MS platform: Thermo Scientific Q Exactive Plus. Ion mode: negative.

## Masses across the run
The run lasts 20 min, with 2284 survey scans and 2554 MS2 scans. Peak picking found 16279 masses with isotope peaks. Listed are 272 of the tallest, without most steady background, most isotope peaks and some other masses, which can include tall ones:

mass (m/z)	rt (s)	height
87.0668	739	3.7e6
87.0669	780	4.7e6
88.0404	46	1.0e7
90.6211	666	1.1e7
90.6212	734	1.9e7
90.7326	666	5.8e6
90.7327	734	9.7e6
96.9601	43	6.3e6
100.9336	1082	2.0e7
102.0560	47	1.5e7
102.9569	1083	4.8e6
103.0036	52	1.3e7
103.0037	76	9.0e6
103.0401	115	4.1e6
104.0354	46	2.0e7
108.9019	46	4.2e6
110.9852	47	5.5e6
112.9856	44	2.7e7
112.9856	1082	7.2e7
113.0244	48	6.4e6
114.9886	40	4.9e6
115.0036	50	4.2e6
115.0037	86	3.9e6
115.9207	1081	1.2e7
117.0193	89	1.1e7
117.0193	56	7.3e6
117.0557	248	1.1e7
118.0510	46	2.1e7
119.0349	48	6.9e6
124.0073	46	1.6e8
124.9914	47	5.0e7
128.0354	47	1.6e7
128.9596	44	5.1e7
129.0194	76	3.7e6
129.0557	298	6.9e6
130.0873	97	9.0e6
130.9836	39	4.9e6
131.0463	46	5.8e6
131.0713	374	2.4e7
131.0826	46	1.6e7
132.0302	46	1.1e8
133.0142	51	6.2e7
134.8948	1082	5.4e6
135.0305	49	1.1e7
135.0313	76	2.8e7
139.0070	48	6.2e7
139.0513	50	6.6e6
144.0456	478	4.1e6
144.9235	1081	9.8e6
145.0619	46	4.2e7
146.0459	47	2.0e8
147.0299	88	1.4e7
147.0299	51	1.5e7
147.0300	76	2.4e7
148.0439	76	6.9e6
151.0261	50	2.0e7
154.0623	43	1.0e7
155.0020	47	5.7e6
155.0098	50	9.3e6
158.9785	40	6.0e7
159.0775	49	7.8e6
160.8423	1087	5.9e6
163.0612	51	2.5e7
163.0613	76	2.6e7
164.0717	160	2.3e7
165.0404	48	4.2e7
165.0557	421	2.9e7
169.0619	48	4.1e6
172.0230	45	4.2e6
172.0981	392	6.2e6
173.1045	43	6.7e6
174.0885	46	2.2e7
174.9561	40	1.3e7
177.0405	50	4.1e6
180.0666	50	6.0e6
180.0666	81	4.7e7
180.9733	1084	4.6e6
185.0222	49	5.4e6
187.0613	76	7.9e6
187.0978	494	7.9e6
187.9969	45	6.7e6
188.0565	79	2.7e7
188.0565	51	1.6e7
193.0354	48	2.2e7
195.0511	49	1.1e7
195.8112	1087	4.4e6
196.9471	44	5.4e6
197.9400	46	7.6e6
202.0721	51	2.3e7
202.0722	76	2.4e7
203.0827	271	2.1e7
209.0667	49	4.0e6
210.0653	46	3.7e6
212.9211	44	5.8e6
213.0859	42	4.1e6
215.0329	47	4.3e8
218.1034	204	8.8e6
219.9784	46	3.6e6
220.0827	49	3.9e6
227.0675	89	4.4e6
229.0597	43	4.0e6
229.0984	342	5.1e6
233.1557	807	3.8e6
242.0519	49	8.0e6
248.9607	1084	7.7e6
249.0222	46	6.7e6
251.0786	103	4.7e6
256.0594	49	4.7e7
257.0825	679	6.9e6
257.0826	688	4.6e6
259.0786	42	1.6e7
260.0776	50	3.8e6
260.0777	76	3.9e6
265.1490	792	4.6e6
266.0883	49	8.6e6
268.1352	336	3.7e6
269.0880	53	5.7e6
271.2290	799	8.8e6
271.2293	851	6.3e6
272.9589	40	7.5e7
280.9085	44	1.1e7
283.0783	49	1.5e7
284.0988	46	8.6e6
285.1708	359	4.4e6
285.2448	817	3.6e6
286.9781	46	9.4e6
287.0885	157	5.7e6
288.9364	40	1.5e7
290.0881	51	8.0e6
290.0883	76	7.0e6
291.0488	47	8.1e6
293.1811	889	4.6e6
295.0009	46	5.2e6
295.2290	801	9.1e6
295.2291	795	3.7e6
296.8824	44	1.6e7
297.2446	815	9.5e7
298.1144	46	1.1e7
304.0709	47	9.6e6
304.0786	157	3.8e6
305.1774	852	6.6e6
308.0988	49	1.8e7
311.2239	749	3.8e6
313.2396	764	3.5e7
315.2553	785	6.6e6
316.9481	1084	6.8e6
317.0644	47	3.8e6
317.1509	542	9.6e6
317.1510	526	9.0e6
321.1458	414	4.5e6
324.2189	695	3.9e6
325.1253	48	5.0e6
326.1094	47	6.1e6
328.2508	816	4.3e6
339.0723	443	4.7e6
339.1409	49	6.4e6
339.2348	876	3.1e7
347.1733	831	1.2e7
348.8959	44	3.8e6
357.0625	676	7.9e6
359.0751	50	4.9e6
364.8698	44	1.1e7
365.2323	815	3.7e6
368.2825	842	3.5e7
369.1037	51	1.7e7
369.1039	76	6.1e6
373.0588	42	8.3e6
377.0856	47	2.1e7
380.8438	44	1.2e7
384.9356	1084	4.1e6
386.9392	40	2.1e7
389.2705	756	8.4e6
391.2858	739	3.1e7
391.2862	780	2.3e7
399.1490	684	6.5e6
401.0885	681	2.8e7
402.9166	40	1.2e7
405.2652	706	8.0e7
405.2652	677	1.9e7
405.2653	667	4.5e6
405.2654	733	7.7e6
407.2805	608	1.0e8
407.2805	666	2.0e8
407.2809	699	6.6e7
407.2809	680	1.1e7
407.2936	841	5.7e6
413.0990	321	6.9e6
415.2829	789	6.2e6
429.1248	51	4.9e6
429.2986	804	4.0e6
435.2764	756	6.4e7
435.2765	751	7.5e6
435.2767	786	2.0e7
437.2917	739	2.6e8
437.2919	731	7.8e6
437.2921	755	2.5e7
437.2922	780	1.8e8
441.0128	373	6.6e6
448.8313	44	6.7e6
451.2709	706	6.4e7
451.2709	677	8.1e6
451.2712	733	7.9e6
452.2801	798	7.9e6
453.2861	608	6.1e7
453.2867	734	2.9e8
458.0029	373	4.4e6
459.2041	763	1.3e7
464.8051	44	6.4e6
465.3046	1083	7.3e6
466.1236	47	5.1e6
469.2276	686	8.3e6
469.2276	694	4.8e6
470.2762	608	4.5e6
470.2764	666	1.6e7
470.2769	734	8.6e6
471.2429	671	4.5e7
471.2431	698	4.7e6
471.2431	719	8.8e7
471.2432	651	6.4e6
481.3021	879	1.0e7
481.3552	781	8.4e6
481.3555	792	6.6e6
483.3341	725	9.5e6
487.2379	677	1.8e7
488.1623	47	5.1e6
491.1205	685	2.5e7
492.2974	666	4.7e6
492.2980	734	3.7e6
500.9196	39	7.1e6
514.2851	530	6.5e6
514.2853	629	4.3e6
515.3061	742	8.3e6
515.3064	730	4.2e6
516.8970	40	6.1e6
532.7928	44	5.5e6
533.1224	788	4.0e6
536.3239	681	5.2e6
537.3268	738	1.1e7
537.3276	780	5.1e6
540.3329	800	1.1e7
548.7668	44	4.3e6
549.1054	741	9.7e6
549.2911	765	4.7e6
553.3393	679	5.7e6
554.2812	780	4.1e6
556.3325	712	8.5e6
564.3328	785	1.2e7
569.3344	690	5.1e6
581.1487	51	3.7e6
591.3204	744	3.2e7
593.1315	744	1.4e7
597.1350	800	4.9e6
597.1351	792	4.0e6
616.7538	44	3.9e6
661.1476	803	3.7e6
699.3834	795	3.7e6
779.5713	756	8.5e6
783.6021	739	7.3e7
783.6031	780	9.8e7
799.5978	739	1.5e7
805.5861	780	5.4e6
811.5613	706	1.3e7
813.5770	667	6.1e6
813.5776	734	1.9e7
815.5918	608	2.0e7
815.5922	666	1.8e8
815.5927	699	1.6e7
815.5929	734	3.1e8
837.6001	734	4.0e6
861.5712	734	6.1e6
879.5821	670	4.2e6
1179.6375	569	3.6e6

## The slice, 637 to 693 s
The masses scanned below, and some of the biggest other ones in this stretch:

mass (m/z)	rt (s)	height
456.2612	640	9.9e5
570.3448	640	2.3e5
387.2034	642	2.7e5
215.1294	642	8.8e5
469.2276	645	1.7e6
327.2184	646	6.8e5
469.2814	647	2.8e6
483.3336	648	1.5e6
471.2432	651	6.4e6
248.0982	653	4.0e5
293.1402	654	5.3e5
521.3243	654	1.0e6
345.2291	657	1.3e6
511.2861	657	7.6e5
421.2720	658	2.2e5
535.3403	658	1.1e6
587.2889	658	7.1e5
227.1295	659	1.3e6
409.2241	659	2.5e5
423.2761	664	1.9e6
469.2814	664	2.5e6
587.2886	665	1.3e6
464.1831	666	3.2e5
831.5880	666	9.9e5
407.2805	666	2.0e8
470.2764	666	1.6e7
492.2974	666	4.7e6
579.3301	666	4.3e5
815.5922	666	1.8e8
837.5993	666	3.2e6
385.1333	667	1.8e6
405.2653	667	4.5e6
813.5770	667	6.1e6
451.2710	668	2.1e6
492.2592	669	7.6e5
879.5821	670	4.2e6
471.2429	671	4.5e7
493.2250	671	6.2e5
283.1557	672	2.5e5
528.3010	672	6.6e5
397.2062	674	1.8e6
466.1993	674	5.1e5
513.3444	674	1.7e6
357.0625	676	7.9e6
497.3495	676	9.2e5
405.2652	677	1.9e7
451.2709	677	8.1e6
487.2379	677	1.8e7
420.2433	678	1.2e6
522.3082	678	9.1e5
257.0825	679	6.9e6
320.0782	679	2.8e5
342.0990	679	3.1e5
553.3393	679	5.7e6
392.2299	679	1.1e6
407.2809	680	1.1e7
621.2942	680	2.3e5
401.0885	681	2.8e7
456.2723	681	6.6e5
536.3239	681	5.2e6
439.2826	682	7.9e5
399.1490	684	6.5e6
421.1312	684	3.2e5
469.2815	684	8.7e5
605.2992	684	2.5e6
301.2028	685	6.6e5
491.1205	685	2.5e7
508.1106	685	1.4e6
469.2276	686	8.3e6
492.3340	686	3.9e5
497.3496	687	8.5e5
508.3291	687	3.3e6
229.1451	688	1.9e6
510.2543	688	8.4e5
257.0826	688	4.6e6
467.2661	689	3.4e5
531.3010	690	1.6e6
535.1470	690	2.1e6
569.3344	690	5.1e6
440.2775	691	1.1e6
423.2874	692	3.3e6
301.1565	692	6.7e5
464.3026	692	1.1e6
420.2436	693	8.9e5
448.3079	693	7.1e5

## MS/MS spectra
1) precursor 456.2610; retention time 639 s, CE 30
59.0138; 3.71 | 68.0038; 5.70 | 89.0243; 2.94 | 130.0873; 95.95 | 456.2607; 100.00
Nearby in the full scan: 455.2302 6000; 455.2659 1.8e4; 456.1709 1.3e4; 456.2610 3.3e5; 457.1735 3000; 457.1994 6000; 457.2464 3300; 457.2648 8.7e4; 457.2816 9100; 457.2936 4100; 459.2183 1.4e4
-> Ion formula probably C23H38NO8-. Class: Carboxylic acids and derivatives.
Fragment ions: 456.2607 = C23H38NO8- (precursor) | 130.0873 = C6H12NO2-

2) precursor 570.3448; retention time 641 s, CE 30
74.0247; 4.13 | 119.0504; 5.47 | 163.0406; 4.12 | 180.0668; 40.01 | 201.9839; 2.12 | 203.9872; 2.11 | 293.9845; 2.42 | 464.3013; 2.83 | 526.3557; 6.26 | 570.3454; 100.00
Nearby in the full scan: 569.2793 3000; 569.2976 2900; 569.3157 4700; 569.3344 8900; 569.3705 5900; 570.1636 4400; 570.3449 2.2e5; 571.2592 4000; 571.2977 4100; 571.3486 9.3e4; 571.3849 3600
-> Formula C33H49NO7, ion [M-H]-. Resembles Tyr-CA (CC(CCC(=O)NC(Cc1ccc(O)cc1)C(=O)O)C1CCC2C3C(O)CC4CC(O)CCC4(C)C3CC(O)C12C) but not peak for peak; possibly an isomer. The isomer Tyr-aMCA (CC(CCC(=O)NC(Cc1ccc(O)cc1)C(=O)O)C1CCC2C3C(O)C(O)C4CC(O)CCC4(C)C3CCC12C) fits about as well.
Fragment ions: 570.3454 = C33H48NO7- (precursor) | 526.3557 = C32H48NO5- (CO2 lost) | 464.3013 = C26H42NO6- | 180.0668 = C9H10NO3- | 163.0406 = C9H7O3- | 119.0504 = C8H7O- | 74.0247 = C2H4NO2-

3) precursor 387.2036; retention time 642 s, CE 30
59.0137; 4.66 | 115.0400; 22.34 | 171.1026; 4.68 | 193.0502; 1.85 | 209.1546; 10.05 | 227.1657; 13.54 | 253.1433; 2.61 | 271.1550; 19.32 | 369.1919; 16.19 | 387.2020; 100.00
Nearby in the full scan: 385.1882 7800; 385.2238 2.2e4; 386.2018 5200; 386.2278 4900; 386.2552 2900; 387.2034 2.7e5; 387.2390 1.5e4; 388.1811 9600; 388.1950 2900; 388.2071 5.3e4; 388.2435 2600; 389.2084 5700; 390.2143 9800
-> Ion C19H31O8-, likely [M-H]- of C19H32O8; structure open. Class: Fatty Acyls.
Fragment ions: 387.2020 = C19H31O8- (precursor) | 369.1919 = C19H29O7- (H2O lost) | 271.1550 = C14H23O5- | 253.1433 = C14H21O4- | 227.1657 = C13H23O3- | 209.1546 = C13H21O2- | 193.0502 = C10H9O4- | 171.1026 = C9H15O3- | 115.0400 = C5H7O3- | 59.0137 = C2H3O2-

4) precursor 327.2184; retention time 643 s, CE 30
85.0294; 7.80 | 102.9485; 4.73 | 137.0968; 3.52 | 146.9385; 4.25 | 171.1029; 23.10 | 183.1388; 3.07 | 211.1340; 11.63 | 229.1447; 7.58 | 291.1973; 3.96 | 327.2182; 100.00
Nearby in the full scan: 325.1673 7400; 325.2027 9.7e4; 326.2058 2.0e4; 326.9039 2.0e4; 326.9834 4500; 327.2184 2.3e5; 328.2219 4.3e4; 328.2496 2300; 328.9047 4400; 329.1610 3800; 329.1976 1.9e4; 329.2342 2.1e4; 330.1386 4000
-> Level 3: C18H32O5 | [M-H]- | FA 18:2;O3 or isomer. (fatty acid).
Fragment ions: 327.2182 = C18H31O5- (precursor) | 291.1973 = C18H27O3- (2 H2O lost) | 229.1447 = C12H21O4- (C6H10O lost) | 211.1340 = C12H19O3- | 183.1388 = C11H19O2- | 171.1029 = C9H15O3- | 137.0968 = C9H13O- | 85.0294 = C4H5O2-

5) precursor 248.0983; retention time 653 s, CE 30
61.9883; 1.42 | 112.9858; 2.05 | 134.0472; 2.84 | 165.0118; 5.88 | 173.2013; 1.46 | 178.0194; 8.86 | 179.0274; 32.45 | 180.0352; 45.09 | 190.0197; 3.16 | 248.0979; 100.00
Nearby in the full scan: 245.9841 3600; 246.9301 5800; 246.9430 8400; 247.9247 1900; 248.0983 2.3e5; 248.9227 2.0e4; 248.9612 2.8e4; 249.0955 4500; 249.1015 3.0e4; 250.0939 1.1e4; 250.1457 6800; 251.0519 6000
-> Ion C11H14N5S-, likely [M-H]- of C11H15N5S; structure open. Class: Imidazopyrimidines.
Structure candidates for C11H15N5S [M-H]-, most likely first: 0.43 N-(3-methylbut-2-enyl)-2-methylsulfanyl-7H-purin-6-amine, CSc1nc(NCC=C(C)C)c2[nH]cnc2n1 | 0.09 N-(3-methylbut-2-enyl)-8-methylsulfanyl-7H-purin-6-amine, CSc1nc2ncnc(NCC=C(C)C)c2[nH]1 | 0.48 other
Fragment ions: 248.0979 = C11H14N5S- (precursor) | 190.0197 = C7H4N5S- (C4H10 lost) | 180.0352 = C6H6N5S- (C5H8 lost) | 179.0274 = C6H5N5S-• | 178.0194 = C6H4N5S- (C5H10 lost) | 165.0118 = C5H3N5S-• | 134.0472 = C5H4N5-

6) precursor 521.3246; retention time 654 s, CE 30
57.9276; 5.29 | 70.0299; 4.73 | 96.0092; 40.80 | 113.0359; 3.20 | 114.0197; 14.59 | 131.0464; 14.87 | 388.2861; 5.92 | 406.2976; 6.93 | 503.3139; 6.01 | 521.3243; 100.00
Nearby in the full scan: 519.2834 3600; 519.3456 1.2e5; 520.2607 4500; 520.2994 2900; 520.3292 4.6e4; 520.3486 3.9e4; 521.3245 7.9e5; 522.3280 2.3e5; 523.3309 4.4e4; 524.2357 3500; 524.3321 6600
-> C28H46N2O7, [M-H]-: Asn-CA or an isomer (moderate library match). CC(CCC(=O)NC(CC(N)=O)C(=O)O)C1CCC2C3C(O)CC4CC(O)CCC4(C)C3CC(O)C12C.
Fragment ions: 521.3243 = C28H45N2O7- (precursor) | 503.3139 = C28H43N2O6- (H2O lost) | 406.2976 = C24H40NO4- | 388.2861 = C24H38NO3- | 131.0464 = C4H7N2O3- | 114.0197 = C4H4NO3- | 113.0359 = C4H5N2O2- | 96.0092 = C4H2NO2- | 70.0299 = C3H4NO-

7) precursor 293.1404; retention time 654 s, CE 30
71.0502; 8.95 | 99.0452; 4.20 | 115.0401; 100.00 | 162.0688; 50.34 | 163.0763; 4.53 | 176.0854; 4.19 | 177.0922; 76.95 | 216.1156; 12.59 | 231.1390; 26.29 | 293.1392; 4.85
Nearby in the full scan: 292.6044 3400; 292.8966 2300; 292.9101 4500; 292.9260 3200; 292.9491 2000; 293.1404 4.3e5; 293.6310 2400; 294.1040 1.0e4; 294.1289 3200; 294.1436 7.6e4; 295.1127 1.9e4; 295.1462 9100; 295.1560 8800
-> Composition C16H21O5-; not identified further.
Fragment ions: 293.1392 = C16H21O5- (precursor) | 231.1390 = C15H19O2- (CH2O3 lost) | 216.1156 = C14H16O2-• | 177.0922 = C11H13O2- | 163.0763 = C10H11O2- | 162.0688 = C10H10O2-• | 115.0401 = C5H7O3- | 99.0452 = C5H7O2- | 71.0502 = C4H7O-

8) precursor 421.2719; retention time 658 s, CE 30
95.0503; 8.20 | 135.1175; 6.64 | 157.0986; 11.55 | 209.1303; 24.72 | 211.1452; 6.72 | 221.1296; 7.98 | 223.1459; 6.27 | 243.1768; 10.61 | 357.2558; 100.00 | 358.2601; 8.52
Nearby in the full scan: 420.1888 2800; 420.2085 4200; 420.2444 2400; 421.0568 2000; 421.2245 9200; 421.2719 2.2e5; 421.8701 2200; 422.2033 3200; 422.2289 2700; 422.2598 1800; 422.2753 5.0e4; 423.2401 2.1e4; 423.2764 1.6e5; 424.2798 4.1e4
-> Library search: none. Candidate ion formulas, none certain: C23H37N2O5- 0.29. Mass differences fit CH2O2 + H2O to 357.2558.

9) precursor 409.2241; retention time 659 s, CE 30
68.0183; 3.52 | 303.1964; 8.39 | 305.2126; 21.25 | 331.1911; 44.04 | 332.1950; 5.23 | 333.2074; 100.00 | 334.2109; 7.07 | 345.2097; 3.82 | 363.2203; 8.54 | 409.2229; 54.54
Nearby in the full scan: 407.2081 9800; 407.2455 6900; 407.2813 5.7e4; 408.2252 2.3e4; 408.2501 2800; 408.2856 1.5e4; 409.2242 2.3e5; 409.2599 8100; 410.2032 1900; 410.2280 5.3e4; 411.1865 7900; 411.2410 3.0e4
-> Composition C22H33O7-; not identified further.
Fragment ions: 409.2229 = C22H33O7- (precursor) | 333.2074 = C20H29O4- (C2H4O3 lost) | 331.1911 = C20H27O4- (C2H6O3 lost) | 305.2126 = C19H29O3- | 303.1964 = C19H27O3-

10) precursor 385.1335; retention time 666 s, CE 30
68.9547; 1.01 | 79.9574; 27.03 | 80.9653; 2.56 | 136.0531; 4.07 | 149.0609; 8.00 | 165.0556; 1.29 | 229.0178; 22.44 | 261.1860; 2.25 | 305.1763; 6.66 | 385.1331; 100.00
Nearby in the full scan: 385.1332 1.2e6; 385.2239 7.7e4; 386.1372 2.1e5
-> Ion C18H25O7S-, likely [M-H]- of C18H26O7S; structure open. Class: Benzopyrans.
Structure candidates for C18H26O7S [M-H]-, most likely first: 0.20 Cc1c(OS(=O)(=O)O)cc2c(c1C)OC(C)(CCCC(C)C(=O)O)CC2 (in silico) | 0.80 other
Fragment ions: 385.1331 = C18H25O7S- (precursor) | 305.1763 = C18H25O4- (SO3 lost) | 261.1860 = C17H25O2- | 229.0178 = C9H9O5S- | 165.0556 = C9H9O3- | 149.0609 = C9H9O2- | 136.0531 = C8H8O2-• | 80.9653 = HO3S-

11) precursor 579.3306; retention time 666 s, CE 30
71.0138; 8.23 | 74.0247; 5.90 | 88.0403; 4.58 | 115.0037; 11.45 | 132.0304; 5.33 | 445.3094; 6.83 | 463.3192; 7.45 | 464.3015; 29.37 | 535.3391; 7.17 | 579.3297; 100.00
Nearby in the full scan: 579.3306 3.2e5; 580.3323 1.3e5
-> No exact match. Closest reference: Asp-CA, CC(CCC(=O)NC(CC(=O)O)C(=O)O)C1CCC2C3C(O)CC4CC(O)CCC4(C)C3CC(O)C12C ([M-H]- 522.3072), shifted by +57.0215 (+C2H3NO). (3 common, 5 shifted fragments) Likely C30H48N2O9, observed as [M-H]-. The scaffold is a hypothesis.
Fragment ions: 579.3297 = C30H47N2O9- (precursor) | 535.3391 = C29H47N2O7- (CO2 lost) | 464.3015 = C26H42NO6- | 463.3192 = C26H43N2O5- | 132.0304 = C4H6NO4- | 115.0037 = C4H3O4- | 88.0403 = C3H6NO2-

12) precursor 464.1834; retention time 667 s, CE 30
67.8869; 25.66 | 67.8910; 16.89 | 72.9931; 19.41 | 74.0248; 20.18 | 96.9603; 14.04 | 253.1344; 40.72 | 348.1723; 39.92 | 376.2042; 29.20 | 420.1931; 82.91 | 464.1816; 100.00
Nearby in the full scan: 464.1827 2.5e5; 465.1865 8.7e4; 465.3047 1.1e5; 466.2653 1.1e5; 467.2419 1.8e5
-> Ion C25H26N3O6-, likely [M-H]- of C25H27N3O6; structure open. Class: Tetrapyrroles and derivatives.
Structure candidates for C25H27N3O6 [M-H]-, most likely first: 0.43 Uroerythrin, C=CC1=C(C)C(=O)N=C1C=c1[nH]c(=Cc2[nH]c(O)c(C)c2CCC(=O)O)c(CCC(=O)O)c1C | 0.23 C=CC1=C(C)C(C=c2[nH]c(=Cc3[nH]c(O)c(C)c3CCC(=O)O)c(CCC(=O)O)c2C)=NC1=O | 0.34 other
Fragment ions: 464.1816 = C25H26N3O6- (precursor) | 420.1931 = C24H26N3O4- (CO2 lost) | 376.2042 = C23H26N3O2- (C2O4 lost) | 348.1723 = C21H22N3O2- | 253.1344 = C16H17N2O- | 74.0248 = C2H4NO2- | 72.9931 = C2HO3-

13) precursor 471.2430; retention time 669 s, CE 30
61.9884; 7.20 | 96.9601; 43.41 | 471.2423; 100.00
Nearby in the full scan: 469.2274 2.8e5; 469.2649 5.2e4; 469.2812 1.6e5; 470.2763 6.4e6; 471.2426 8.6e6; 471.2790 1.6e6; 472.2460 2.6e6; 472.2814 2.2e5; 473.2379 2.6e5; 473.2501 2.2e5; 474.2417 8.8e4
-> Composition C24H39O7S-; not identified further. Class: Steroids and steroid derivatives.
Fragment ions: 471.2423 = C24H39O7S- (precursor) | 96.9601 = HO4S-

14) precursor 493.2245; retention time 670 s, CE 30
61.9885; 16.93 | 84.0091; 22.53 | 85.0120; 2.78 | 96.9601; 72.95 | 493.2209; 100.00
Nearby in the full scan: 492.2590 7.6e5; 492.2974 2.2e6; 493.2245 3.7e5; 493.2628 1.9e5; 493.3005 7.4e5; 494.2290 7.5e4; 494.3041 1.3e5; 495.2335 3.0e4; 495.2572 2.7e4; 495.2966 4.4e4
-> Composition C24H38NaO7S-; not identified further. Class: Steroids and steroid derivatives. Another ion of the same compound would help confirm this.
Fragment ions: 493.2209 = C24H38NaO7S- (precursor) | 96.9601 = HO4S-

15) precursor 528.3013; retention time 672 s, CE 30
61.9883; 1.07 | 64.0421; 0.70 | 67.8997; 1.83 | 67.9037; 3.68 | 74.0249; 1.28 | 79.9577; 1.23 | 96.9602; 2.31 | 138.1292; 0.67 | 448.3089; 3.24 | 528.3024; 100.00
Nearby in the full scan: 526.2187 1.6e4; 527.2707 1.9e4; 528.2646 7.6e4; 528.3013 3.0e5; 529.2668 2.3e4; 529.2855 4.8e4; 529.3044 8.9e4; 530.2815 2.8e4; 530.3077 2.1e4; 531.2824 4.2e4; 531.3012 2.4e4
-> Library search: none. No confident formula.

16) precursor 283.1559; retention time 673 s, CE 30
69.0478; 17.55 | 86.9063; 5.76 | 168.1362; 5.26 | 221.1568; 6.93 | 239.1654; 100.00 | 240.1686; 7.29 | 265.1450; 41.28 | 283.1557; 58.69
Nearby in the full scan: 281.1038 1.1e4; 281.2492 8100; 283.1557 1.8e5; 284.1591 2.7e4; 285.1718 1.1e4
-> Ion C15H23O5-, likely [M-H]- of C15H24O5; structure open.
Structure candidates for C15H24O5 [M-H]-, most likely first: 0.29 Dayaolingzhilactone A, CC1=C(C)C(O)(CCCCCCCCC(=O)O)OC1=O | 0.17 CC1CCC2(C(C)C(=O)O)OC2C(C)C1CCC(=O)O | 0.54 other
Fragment ions: 283.1557 = C15H23O5- (precursor) | 265.1450 = C15H21O4- (H2O lost) | 239.1654 = C14H23O3- (CO2 lost)

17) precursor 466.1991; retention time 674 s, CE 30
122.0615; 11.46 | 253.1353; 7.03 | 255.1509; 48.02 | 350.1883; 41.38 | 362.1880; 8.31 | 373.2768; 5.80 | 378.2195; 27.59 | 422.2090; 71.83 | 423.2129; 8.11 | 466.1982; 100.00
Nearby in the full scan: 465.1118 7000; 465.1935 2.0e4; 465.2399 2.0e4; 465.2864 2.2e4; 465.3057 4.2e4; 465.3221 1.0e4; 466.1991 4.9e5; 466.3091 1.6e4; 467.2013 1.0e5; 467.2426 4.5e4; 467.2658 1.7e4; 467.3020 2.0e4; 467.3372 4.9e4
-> Ion C25H28N3O6-, likely [M-H]- of C25H29N3O6; structure open.
Fragment ions: 466.1982 = C25H28N3O6- (precursor) | 422.2090 = C24H28N3O4- (CO2 lost) | 378.2195 = C23H28N3O2- (C2O4 lost) | 362.1880 = C22H24N3O2- | 255.1509 = C16H19N2O- | 253.1353 = C16H17N2O- | 122.0615 = C7H8NO-

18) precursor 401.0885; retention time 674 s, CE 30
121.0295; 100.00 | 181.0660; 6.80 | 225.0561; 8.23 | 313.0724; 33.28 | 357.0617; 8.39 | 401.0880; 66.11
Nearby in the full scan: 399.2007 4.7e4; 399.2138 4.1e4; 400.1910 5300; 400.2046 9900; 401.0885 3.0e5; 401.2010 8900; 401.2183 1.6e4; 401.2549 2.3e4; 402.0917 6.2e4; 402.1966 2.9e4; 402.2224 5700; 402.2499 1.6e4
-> Ion formula probably C20H17O9-.
Structure candidates for C20H18O9 [M-H]-, most likely first: 0.34 O=C(O)c1ccc(C(=O)OCCOC(=O)c2ccc(C(=O)OCCO)cc2)cc1 | 0.08 O=C(O)c1ccc(C(=O)OCCOCCOC(=O)c2ccc(C(=O)O)cc2)cc1 | 0.58 other
Fragment ions: 401.0880 = C20H17O9- (precursor) | 357.0617 = C18H13O8- (C2H4O lost) | 313.0724 = C17H13O6- (C3H4O3 lost) | 225.0561 = C14H9O3- | 181.0660 = C13H9O- | 121.0295 = C7H5O2-

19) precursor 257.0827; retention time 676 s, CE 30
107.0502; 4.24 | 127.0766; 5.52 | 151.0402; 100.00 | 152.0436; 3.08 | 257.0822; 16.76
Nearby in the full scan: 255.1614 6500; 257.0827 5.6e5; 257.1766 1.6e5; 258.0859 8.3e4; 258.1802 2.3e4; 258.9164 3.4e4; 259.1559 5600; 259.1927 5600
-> Composition C15H13O4-; not identified further. Class: Linear 1,3-diarylpropanoids.
Fragment ions: 257.0822 = C15H13O4- (precursor) | 151.0402 = C8H7O3- | 107.0502 = C7H7O-

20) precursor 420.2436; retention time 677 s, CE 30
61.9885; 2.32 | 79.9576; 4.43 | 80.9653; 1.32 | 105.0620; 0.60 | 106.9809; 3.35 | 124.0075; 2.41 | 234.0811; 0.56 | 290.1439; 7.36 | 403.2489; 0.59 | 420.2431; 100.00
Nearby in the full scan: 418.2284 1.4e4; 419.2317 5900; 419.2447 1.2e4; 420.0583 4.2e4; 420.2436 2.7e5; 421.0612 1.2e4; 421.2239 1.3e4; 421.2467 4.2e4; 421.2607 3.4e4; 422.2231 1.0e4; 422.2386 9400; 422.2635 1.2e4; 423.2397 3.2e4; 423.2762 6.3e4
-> Composition C20H38NO6S-; not identified further. Class: Fatty Acyls.
Fragment ions: 420.2431 = C20H38NO6S- (precursor) | 290.1439 = C13H24NO4S- | 234.0811 = C9H16NO4S- | 124.0075 = C2H6NO3S- | 106.9809 = C2H3O3S- | 80.9653 = HO3S-

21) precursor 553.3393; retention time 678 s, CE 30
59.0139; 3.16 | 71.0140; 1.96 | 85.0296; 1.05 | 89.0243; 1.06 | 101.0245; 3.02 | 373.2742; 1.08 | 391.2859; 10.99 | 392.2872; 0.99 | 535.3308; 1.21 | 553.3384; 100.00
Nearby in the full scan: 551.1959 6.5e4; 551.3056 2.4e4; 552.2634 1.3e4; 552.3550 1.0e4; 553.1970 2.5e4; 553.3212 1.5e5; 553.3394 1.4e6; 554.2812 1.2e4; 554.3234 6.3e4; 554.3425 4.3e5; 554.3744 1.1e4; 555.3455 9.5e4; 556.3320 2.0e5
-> [M-H]- of C30H50O9; a weak lead is CC(CCC(=O)O)C1CCC2C3CCC4CC(OC5OC(CO)C(O)C(O)C5O)CCC4(C)C3CC(O)C12C or something close to it. Class: Steroids and steroid derivatives.
Structure candidates for C30H50O9 [M-H]-, most likely first: 0.13 CC(CCC(=O)O)C1CCC2C3CCC4CC(OC5OC(CO)C(O)C(O)C5O)CCC4(C)C3CC(O)C12C | 0.13 CC(CCC(=O)O)C1CCC2C3CC(OC4OC(CO)C(O)C(O)C4O)C4CC(O)CCC4(C)C3CCC12C | 0.09 chenodeoxycholic acid-3-O-glucoside, CC(CCC(=O)O)C1CCC2C3C(O)CC4CC(OC5OC(CO)C(O)C(O)C5O)CCC4(C)C3CCC12C | 0.65 other
Fragment ions: 553.3384 = C30H49O9- (precursor) | 391.2859 = C24H39O4- | 373.2742 = C24H37O3- | 101.0245 = C4H5O3- | 89.0243 = C3H5O3- | 85.0296 = C4H5O2- | 71.0140 = C3H3O2- | 59.0139 = C2H3O2-

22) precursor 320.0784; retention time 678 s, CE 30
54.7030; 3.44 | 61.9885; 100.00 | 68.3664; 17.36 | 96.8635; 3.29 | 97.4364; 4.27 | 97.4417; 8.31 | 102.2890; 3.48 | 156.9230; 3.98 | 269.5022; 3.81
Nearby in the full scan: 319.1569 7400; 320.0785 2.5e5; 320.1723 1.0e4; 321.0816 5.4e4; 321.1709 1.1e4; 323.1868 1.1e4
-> Ion formula probably C15H14NO7-.

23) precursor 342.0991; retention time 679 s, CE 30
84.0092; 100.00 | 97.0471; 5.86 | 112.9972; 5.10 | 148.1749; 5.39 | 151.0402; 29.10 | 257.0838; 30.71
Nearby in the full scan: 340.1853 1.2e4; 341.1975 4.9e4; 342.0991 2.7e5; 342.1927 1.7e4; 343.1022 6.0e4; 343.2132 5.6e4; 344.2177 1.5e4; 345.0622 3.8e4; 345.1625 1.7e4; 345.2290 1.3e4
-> Ion formula probably C18H16NO6-.
Fragment ions: 151.0402 = C8H7O3- | 84.0092 = C3H2NO2-

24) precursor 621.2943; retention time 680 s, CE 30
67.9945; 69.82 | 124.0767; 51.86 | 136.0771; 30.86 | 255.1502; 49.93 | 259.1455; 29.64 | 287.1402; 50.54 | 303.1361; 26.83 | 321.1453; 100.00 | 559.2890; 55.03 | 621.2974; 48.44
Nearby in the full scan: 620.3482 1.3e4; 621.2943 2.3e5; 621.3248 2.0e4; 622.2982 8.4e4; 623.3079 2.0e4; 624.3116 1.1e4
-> Ion C33H41N4O8-, likely [M-H]- of C33H42N4O8; structure open. Class: Tetrapyrroles and derivatives.
Fragment ions: 621.2974 = C33H41N4O8- (precursor) | 321.1453 = C16H21N2O5- | 303.1361 = C16H19N2O4- | 287.1402 = C16H19N2O3- | 259.1455 = C15H19N2O2- | 255.1502 = C16H19N2O- | 136.0771 = C8H10NO- | 124.0767 = C7H10NO-

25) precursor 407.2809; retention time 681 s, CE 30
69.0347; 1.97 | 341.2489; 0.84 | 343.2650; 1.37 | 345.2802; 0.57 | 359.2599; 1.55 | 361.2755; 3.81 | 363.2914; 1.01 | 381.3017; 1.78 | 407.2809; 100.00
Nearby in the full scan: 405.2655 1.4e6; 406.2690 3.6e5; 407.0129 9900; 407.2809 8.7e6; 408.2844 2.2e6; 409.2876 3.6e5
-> Composition C24H39O5-; not identified further. Class: Steroids and steroid derivatives.
Fragment ions: 407.2809 = C24H39O5- (precursor) | 363.2914 = C23H39O3- (CO2 lost) | 361.2755 = C23H37O3- (CH2O2 lost) | 359.2599 = C23H35O3- (CH4O2 lost) | 345.2802 = C23H37O2- (CH2O3 lost) | 343.2650 = C23H35O2- (CH2O2 + H2O lost) | 341.2489 = C23H33O2- | 69.0347 = C4H5O-

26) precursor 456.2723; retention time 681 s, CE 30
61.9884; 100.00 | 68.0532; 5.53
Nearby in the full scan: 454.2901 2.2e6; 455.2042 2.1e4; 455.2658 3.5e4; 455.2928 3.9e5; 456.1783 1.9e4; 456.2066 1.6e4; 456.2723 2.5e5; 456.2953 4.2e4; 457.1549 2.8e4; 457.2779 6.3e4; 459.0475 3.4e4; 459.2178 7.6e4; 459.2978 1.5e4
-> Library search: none. Candidate ion formulas, none certain: C22H38N3O7- 0.25.

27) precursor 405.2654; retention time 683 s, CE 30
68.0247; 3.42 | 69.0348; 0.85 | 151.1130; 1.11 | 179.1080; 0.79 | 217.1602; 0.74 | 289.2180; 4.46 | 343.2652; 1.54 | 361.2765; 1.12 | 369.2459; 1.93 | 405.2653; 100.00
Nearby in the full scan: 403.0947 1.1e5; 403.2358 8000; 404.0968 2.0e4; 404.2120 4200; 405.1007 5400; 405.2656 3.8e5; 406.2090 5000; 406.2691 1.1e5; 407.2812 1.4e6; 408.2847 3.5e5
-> Composition C24H37O5-; not identified further.
Fragment ions: 405.2653 = C24H37O5- (precursor) | 343.2652 = C23H35O2- (CH2O3 lost) | 289.2180 = C19H29O2- | 217.1602 = C15H21O- | 179.1080 = C11H15O2- | 151.1130 = C10H15O- | 69.0348 = C4H5O-

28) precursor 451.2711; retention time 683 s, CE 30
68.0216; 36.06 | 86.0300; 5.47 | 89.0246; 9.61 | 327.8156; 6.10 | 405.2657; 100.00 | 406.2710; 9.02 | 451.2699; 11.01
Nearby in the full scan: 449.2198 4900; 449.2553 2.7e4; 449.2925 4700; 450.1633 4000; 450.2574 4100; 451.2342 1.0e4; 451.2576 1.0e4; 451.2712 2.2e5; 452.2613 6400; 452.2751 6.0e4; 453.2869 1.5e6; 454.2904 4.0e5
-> Composition C25H39O7-; not identified further. Class: Steroids and steroid derivatives.
Fragment ions: 451.2699 = C25H39O7- (precursor) | 405.2657 = C24H37O5- (CH2O2 lost) | 89.0246 = C3H5O3-

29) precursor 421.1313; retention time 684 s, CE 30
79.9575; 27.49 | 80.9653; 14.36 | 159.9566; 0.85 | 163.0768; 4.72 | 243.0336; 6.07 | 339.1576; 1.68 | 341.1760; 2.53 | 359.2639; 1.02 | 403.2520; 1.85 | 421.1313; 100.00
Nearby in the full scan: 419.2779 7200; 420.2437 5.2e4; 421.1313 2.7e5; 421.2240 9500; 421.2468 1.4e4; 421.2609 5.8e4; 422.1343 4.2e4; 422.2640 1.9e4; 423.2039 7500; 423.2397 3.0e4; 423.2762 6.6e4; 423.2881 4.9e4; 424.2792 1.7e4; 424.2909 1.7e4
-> Ion C19H26NaO7S-, likely [M+Na-2H]- of C19H28O7S; structure open. Class: Benzopyrans. Another ion of the same compound would help confirm this.
Fragment ions: 421.1313 = C19H26NaO7S- (precursor) | 339.1576 = C19H24NaO4- (H2O3S lost) | 243.0336 = C10H11O5S- | 163.0768 = C10H11O2- | 80.9653 = HO3S-

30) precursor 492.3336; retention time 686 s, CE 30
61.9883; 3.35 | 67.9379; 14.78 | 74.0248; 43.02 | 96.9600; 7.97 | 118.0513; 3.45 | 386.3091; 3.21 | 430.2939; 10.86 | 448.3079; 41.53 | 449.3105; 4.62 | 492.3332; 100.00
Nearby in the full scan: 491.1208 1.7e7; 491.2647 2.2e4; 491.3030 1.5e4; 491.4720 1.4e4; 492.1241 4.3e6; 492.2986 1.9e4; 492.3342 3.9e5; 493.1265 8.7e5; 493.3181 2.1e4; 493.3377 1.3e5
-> Ion C28H46NO6-, likely [M-H]- of C28H47NO6; structure open. Class: Steroids and steroid derivatives.
Fragment ions: 492.3332 = C28H46NO6- (precursor) | 448.3079 = C26H42NO5- (C2H4O lost) | 118.0513 = C4H8NO3- | 74.0248 = C2H4NO2-

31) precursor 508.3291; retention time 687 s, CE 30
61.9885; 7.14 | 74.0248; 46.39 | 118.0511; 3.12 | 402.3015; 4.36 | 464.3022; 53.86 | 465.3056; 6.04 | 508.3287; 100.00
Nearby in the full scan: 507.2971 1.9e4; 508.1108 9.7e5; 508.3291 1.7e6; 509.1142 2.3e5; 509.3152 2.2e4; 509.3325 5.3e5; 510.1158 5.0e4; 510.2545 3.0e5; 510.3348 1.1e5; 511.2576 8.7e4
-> [M-H]- of C28H47NO7. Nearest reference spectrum Thr-CA, CC(O)C(NC(=O)CCC(C)C1CCC2C3C(O)CC4CC(O)CCC4(C)C3CC(O)C12C)C(=O)O; the fit is partial, so an isomer is as likely.
Fragment ions: 508.3287 = C28H46NO7- (precursor) | 464.3022 = C26H42NO6- (C2H4O lost) | 402.3015 = C25H40NO3- | 118.0511 = C4H8NO3- | 74.0248 = C2H4NO2-

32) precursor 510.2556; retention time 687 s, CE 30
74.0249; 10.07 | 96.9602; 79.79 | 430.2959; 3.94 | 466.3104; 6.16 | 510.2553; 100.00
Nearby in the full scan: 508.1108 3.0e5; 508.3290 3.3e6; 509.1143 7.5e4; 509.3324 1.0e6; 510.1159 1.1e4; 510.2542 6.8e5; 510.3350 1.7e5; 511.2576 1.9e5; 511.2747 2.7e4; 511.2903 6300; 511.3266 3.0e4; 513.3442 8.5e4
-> Ion C26H40NO7S-, likely [M-H]- of C26H41NO7S; structure open. Class: Steroids and steroid derivatives.
Structure candidates for C26H41NO7S [M-H]-, most likely first: 0.49 CC(CCC(=O)NCC(=O)O)C1CCC2C3CC=C4CC(OS(=O)(=O)O)CCC4(C)C3CCC12C | 0.51 other
Fragment ions: 510.2553 = C26H40NO7S- (precursor) | 430.2959 = C26H40NO4- (SO3 lost) | 96.9602 = HO4S- | 74.0249 = C2H4NO2-

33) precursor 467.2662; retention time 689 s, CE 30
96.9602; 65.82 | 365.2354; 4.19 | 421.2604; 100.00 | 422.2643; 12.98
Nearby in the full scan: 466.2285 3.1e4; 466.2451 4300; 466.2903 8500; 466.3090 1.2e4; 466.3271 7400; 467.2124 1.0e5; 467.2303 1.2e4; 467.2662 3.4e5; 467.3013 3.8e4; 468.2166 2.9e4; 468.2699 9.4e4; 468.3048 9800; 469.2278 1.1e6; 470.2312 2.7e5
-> Ion formula probably C25H39O8-. Another ion of the same compound would help confirm this.
Fragment ions: 421.2604 = C24H37O6- (CH2O2 lost)

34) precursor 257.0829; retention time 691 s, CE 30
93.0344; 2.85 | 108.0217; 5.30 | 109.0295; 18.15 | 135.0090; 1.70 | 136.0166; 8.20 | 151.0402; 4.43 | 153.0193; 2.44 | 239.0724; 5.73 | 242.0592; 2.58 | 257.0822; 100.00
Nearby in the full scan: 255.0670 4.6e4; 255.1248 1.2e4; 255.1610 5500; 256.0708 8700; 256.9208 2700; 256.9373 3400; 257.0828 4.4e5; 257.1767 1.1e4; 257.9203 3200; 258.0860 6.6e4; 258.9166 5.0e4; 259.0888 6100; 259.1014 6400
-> Formula C15H14O4, ion [M-H]-. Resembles O-Desmethylangolensin (c1cc(O)cc(O)c1C(=O)C(C)c1ccc(O)cc1) but not peak for peak; possibly an isomer. The isomer Ononetin (COc1ccc(CC(=O)c2ccc(O)cc2O)cc1) fits about as well. Class: Alpha-methyldeoxybenzoin flavonoids.
Fragment ions: 257.0822 = C15H13O4- (precursor) | 242.0592 = C14H10O4-• | 239.0724 = C15H11O3- (H2O lost) | 153.0193 = C7H5O4- | 136.0166 = C7H4O3-• | 109.0295 = C6H5O2- | 108.0217 = C6H4O2-• | 93.0344 = C6H5O-

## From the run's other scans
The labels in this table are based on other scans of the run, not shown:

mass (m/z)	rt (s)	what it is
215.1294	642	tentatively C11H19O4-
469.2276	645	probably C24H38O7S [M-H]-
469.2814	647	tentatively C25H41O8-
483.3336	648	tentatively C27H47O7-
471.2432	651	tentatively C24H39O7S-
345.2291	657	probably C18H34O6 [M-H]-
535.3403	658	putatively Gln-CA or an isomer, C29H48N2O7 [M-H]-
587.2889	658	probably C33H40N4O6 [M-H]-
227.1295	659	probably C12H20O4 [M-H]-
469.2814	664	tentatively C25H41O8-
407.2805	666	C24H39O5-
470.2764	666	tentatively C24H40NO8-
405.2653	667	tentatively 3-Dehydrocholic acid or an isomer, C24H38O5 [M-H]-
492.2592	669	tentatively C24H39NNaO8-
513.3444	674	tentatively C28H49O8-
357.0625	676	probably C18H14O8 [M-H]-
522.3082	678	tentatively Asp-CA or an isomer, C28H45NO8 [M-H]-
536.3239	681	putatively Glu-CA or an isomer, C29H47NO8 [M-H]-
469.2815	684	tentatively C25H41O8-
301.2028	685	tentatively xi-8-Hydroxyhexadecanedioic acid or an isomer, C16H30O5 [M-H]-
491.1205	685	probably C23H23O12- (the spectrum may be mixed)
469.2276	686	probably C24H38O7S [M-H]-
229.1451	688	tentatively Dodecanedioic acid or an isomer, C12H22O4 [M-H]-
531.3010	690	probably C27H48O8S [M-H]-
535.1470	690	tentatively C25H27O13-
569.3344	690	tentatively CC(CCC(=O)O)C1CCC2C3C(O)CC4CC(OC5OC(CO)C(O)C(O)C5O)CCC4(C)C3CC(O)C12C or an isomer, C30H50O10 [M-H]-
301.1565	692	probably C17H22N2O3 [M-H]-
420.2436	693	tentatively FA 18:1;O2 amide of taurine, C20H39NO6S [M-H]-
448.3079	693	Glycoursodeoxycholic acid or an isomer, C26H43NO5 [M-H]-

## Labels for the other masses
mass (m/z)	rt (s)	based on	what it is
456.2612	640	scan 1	tentatively C23H38NO8-
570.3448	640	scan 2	tentatively Tyr-CA or an isomer, C33H49NO7 [M-H]-
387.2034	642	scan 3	probably C19H32O8 [M-H]-
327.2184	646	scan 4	tentatively FA 18:2;O3 or an isomer, C18H32O5 [M-H]-
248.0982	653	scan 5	probably C11H15N5S [M-H]-
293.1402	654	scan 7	C16H21O5-
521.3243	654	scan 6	tentatively Asn-CA or an isomer, C28H46N2O7 [M-H]-
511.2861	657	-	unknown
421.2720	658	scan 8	unknown
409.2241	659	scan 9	C22H33O7-
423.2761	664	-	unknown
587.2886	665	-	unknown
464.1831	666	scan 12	probably C25H27N3O6 [M-H]-
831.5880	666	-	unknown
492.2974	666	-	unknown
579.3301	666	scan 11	probably C30H48N2O9 [M-H]-
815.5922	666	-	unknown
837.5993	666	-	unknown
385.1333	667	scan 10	probably C18H26O7S [M-H]-
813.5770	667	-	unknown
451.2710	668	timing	probably [M+HCOO]- of the molecule that gives 405.2653 (tentatively 3-Dehydrocholic acid or an isomer)
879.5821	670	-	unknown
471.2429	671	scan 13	C24H39O7S-
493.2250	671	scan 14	probably C24H38NaO7S-
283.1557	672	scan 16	probably C15H24O5 [M-H]-
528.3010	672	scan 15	unknown
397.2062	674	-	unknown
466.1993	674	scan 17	probably C25H29N3O6 [M-H]-
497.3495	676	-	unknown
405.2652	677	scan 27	C24H37O5-
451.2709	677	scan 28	C25H39O7-
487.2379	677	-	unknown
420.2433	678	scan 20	C20H38NO6S-
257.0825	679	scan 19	C15H13O4-
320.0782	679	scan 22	tentatively C15H14NO7-
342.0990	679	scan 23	tentatively C18H16NO6-
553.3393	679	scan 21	tentatively CC(CCC(=O)O)C1CCC2C3CCC4CC(OC5OC(CO)C(O)C(O)C5O)CCC4(C)C3CC(O)C12C or an isomer, C30H50O9 [M-H]-
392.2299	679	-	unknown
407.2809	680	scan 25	C24H39O5-
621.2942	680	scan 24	probably C33H42N4O8 [M-H]-
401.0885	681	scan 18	tentatively C20H17O9-
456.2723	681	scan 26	unknown
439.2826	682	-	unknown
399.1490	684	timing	probably [M-H]- of the molecule that gives 421.1312 (C19H28O7S)
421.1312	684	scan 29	probably C19H28O7S [M+Na-2H]-
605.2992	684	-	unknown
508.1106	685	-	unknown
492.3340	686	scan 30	probably C28H47NO6 [M-H]-
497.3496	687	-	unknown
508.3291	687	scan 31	tentatively Thr-CA or an isomer, C28H47NO7 [M-H]-
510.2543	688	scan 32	probably C26H41NO7S [M-H]-
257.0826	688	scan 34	tentatively O-Desmethylangolensin or an isomer, C15H14O4 [M-H]-
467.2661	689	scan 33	tentatively C25H39O8-
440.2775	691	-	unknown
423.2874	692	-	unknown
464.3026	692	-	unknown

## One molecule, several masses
- At 667 s, 2 masses probably come from one molecule, tentatively 3-Dehydrocholic acid or an isomer (C24H38O5): 405.2653 [M-H]- and 451.2710 [M+HCOO]-.
- At 684 s, 2 masses probably come from one molecule, C19H28O7S: 421.1312 [M+Na-2H]- and 399.1490 [M-H]-.